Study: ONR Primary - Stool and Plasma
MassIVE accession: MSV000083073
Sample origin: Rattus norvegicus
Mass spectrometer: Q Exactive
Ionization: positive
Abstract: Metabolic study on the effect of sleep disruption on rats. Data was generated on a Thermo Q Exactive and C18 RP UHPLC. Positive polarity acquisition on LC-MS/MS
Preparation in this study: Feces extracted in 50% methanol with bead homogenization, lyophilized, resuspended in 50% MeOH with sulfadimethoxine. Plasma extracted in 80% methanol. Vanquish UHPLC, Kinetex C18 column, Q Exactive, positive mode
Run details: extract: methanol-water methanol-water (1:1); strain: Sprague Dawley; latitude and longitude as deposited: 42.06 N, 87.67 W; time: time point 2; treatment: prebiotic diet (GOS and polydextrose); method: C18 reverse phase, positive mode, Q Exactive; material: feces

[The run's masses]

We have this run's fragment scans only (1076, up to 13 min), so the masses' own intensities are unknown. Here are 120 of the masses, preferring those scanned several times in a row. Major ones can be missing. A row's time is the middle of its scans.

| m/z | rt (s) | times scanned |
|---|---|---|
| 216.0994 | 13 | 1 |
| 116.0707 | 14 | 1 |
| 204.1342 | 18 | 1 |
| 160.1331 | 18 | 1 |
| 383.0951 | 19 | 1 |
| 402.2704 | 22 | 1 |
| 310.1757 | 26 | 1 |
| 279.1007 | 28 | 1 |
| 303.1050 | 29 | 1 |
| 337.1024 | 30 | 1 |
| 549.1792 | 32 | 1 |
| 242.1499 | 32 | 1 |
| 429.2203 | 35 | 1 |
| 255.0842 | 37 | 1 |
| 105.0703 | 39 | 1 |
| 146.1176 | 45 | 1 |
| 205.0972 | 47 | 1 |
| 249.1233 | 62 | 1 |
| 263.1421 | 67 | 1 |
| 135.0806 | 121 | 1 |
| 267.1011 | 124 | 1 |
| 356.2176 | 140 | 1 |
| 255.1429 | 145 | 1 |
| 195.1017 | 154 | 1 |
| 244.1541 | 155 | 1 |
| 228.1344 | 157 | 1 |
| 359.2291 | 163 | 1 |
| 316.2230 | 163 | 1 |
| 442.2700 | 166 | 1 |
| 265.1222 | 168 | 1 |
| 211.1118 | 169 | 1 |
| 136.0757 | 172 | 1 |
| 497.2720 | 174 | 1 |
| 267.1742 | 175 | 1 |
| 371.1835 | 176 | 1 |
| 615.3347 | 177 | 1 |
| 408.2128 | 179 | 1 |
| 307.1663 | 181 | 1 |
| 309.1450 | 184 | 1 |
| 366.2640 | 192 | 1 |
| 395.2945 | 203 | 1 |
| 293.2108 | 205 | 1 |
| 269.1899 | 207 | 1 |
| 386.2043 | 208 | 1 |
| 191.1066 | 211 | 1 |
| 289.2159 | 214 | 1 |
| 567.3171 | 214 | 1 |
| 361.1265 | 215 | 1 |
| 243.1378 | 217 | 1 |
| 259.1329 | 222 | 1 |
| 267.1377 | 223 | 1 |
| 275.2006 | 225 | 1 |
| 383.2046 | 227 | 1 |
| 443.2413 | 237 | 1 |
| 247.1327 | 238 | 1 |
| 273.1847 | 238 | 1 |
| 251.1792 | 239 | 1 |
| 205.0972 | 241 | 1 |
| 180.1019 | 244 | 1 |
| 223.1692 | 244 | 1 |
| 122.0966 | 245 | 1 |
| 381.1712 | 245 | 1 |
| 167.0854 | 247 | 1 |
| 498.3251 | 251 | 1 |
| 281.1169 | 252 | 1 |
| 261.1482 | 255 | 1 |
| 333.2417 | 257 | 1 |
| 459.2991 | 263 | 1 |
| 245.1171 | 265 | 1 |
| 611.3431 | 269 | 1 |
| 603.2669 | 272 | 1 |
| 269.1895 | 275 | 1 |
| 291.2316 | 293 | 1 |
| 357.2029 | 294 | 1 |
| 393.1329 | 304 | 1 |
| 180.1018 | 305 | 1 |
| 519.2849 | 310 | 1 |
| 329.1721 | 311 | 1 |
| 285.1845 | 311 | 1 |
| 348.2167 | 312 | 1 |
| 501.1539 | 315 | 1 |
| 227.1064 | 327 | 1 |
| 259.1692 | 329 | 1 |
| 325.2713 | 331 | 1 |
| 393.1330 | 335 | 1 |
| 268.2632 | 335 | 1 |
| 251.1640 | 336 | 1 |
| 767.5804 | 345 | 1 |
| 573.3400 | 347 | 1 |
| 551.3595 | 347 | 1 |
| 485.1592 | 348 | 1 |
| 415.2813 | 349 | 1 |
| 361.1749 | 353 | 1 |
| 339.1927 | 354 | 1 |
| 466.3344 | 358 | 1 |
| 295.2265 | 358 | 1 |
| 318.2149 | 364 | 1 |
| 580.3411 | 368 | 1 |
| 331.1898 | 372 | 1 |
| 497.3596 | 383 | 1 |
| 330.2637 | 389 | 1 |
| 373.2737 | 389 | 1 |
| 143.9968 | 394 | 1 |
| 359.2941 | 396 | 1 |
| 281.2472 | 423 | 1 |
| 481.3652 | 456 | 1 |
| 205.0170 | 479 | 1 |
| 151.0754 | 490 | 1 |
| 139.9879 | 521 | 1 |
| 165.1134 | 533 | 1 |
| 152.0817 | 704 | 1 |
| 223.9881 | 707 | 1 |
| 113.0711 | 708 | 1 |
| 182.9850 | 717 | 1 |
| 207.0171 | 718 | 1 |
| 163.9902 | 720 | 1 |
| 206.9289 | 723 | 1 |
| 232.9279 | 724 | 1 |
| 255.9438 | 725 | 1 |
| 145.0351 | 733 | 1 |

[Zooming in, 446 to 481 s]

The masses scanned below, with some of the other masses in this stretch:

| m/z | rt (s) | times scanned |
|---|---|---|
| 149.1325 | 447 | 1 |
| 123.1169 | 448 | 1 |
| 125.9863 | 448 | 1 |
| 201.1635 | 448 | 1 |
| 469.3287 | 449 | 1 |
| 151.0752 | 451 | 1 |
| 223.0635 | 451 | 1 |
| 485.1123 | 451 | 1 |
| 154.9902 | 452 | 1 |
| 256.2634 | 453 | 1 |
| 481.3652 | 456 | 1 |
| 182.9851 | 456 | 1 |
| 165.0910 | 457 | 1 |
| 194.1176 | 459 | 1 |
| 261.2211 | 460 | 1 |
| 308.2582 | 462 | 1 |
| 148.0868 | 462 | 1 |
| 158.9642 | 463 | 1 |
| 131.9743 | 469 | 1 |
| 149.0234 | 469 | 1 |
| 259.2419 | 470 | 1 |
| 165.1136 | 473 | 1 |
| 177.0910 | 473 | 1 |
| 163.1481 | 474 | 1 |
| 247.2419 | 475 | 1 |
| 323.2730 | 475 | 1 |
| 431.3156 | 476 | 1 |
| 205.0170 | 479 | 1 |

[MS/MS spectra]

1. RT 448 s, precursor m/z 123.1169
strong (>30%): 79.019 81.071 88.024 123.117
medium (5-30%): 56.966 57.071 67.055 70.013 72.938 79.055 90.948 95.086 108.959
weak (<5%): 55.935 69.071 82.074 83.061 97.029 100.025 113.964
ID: Composition C9H15+; not identified further.

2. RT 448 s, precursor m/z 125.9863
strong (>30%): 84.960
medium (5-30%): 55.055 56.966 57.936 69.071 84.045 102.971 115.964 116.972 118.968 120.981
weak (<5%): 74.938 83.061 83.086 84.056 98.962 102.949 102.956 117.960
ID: Likely inorganic or metal-containing ion. Estimated probability 0.80.

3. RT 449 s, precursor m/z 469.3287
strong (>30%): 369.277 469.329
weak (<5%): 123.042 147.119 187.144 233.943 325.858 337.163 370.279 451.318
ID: Best ion formula, uncertain: C28H46NaO4+. This scan alone may not settle the call. Estimated probability 0.79.
Annotated peaks: 123.042 = C5H8NaO2+; 369.277 = C23H38NaO2+ (C5H8O2 lost); 451.318 = C28H44NaO3+ (H2O lost); 469.329 = precursor

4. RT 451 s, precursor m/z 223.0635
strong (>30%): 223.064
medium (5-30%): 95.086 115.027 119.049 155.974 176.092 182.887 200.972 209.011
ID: Likely inorganic or metal-containing ion. This scan alone may not settle the call. Estimated probability 0.78.

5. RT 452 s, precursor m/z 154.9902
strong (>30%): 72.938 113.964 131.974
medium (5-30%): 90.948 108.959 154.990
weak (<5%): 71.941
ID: Likely inorganic or metal-containing ion. Estimated probability 0.80.

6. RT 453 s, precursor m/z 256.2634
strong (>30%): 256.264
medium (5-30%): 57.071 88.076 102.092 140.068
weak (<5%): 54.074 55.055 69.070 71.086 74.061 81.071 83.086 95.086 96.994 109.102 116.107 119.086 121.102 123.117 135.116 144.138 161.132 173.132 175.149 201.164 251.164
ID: Likely Palmitamide, CCCCCCCCCCCCCCCC(N)=O or a close isomer (C16H33NO, [M+H]+). Estimated probability 0.88. Likely class: Fatty Acyls.
Annotated peaks: 55.055 = C4H7+; 57.071 = C4H9+ (C12H25NO lost); 69.070 = C5H9+ (C11H25NO lost); 71.086 = C5H11+ (C11H23NO lost); 74.061 = C3H8NO+ (C13H26 lost); 81.071 = C6H9+; 83.086 = C6H11+ (C10H23NO lost); 88.076 = C4H10NO+ (C12H24 lost); 95.086 = C7H11+; 102.092 = C5H12NO+ (C11H22 lost); 109.102 = C8H13+; 116.107 = C6H14NO+ (C10H20 lost); 121.102 = C9H13+; 123.117 = C9H15+; 135.116 = C10H15+; 144.138 = C8H18NO+ (C8H16 lost); 256.264 = precursor

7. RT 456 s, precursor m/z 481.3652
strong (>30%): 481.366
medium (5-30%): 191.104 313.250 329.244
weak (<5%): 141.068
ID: Ion C30H50NaO3+, likely [M+Na]+ of C30H50O3; structure open. Estimated probability 0.71.
Annotated peaks: 191.104 = C10H16NaO2+; 313.250 = C20H34NaO+ (C10H16O2 lost); 481.366 = precursor

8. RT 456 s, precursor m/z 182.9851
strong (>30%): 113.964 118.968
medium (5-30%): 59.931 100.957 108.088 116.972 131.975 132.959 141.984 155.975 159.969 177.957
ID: Likely inorganic or metal-containing ion. Estimated probability 0.80.

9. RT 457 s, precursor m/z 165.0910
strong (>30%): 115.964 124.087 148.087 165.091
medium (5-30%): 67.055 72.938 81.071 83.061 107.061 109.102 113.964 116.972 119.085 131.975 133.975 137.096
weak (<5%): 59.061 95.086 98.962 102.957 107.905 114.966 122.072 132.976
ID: Best ion formula, uncertain: C10H13O2+.

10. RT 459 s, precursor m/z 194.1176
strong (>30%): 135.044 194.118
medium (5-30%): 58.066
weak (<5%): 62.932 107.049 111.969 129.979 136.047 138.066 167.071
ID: Tentatively (4-carboxyphenyl)methyl-trimethylazanium, C[N+](C)(C)Cc1ccc(C(=O)O)cc1 (C11H16NO2, [M]+). Estimated probability 0.58.
Ranked candidates for C11H16NO2 [M]+: (4-carboxyphenyl)methyl-trimethylazanium, C[N+](C)(C)Cc1ccc(C(=O)O)cc1 (0.58); (3-carboxyphenyl)methyl-trimethylazanium, C[N+](C)(C)Cc1cccc(C(=O)O)c1 (0.06); other (0.36)
Annotated peaks: 58.066 = C3H8N+ (C8H8O2 lost); 107.049 = C7H7O+ (C4H9NO lost); 135.044 = C8H7O2+ (C3H9N lost); 194.118 = precursor

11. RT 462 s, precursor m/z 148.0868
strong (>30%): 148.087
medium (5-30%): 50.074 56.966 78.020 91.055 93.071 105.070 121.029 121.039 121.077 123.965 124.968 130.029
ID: Best ion formula, uncertain: C8H10N3+. This scan alone may not settle the call.

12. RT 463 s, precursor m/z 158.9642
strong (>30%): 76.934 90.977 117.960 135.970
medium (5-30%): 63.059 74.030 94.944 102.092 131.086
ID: Likely salt cluster ion. Estimated probability 0.80.

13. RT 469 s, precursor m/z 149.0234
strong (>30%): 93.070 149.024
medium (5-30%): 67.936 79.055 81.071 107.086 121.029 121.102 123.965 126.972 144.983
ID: Best ion formula, uncertain: C8H5O3+.

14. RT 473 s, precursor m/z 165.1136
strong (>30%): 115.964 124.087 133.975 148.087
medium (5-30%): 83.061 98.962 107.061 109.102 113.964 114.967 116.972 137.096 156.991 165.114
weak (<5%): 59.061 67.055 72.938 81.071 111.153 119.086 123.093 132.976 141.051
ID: Best ion formula, uncertain: C8H13N4+.

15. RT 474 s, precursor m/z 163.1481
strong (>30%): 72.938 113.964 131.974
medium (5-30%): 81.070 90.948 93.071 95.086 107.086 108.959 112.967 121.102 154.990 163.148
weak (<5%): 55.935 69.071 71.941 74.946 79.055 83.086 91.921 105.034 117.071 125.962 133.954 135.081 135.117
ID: Composition C12H19+; not identified further. This scan alone may not settle the call. Some main peaks are unassigned, so the spectrum may be mixed.

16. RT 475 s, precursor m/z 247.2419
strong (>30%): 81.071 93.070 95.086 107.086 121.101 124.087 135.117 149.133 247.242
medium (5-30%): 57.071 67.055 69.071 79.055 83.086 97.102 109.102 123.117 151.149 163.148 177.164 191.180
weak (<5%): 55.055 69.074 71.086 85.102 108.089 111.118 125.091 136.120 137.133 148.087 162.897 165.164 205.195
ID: Composition C18H31+; not identified further. Estimated probability 1.00.
Annotated peaks: 55.055 = C4H7+ (C14H24 lost); 57.071 = C4H9+ (C14H22 lost); 67.055 = C5H7+ (C13H24 lost); 69.071 = C5H9+ (C13H22 lost); 71.086 = C5H11+ (C13H20 lost); 79.055 = C6H7+ (C12H24 lost); 81.071 = C6H9+ (C12H22 lost); 83.086 = C6H11+ (C12H20 lost); 93.070 = C7H9+ (C11H22 lost); 95.086 = C7H11+ (C11H20 lost); 97.102 = C7H13+ (C11H18 lost); 107.086 = C8H11+ (C10H20 lost); 109.102 = C8H13+ (C10H18 lost); 121.101 = C9H13+ (C9H18 lost); 123.117 = C9H15+ (C9H16 lost); 135.117 = C10H15+ (C8H16 lost); 137.133 = C10H17+ (C8H14 lost); 149.133 = C11H17+ (C7H14 lost); 151.149 = C11H19+ (C7H12 lost); 163.148 = C12H19+ (C6H12 lost); 165.164 = C12H21+ (C6H10 lost); 177.164 = C13H21+ (C5H10 lost); 191.180 = C14H23+ (C4H8 lost); 247.242 = precursor

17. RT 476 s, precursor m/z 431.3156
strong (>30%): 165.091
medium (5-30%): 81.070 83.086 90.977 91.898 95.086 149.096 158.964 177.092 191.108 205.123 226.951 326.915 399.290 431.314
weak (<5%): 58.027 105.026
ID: Ion C27H43O4+, likely [M+H]+ of C27H42O4; structure open. Estimated probability 0.72. Likely class: Prenol lipids.
Ranked candidates for C27H42O4 [M+H]+: COC(=O)CCC(C)=CCCC(C)CCCC1(C)CCc2c(C)c(O)c(C)c(C)c2O1 (in silico) (0.14); Cc1c(C)c2c(c(C)c1OCCC(=O)O)CCC(C)(C=CCC(C)CCCC(C)C)O2 (0.08); other (0.78)
Annotated peaks: 81.070 = C6H9+; 83.086 = C6H11+; 95.086 = C7H11+; 149.096 = C10H13O+; 165.091 = C10H13O2+; 177.092 = C11H13O2+; 191.108 = C12H15O2+; 205.123 = C13H17O2+; 399.290 = C26H39O3+ (CH4O lost); 431.314 = precursor

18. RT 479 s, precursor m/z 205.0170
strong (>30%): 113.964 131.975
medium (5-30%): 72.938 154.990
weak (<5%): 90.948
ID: Likely inorganic or metal-containing ion. Estimated probability 0.80.

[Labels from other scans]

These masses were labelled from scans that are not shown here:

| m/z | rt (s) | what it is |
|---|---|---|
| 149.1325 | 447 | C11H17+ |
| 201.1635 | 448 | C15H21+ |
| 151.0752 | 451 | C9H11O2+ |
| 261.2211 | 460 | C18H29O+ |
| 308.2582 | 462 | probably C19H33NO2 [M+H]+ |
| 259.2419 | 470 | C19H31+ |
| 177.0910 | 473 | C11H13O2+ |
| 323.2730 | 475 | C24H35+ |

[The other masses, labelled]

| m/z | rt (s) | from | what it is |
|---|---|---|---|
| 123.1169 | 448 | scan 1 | probably C9H15+ |
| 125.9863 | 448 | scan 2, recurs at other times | probably an inorganic or metal-containing ion (perhaps background, or a peak's tail) |
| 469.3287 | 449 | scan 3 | tentatively C28H46NaO4+ |
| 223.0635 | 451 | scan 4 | probably an inorganic or metal-containing ion |
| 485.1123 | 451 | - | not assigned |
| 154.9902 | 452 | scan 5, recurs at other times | probably an inorganic or metal-containing ion (perhaps background, or a peak's tail) |
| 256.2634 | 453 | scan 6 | likely Palmitamide or an isomer, C16H33NO [M+H]+, usually a lab contaminant |
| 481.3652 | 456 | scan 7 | probably C30H50O3 [M+Na]+ |
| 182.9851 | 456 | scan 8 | probably an inorganic or metal-containing ion |
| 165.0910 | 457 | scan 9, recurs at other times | tentatively C10H13O2+ (perhaps background, or a peak's tail) |
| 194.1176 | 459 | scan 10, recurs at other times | tentatively (4-carboxyphenyl)methyl-trimethylazanium, C11H16NO2 [M]+, usually a lab contaminant (perhaps background, or a peak's tail) |
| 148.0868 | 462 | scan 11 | tentatively C8H10N3+ |
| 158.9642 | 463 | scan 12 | probably a salt cluster ion |
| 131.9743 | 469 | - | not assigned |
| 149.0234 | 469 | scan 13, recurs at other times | tentatively C8H5O3+ (perhaps background, or a peak's tail) |
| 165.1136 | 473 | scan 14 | tentatively C8H13N4+ |
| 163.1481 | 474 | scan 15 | probably C12H19+ (the spectrum may be mixed) |
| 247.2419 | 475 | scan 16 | C18H31+ |
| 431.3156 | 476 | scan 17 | probably C27H42O4 [M+H]+ |
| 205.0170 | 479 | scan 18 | probably an inorganic or metal-containing ion |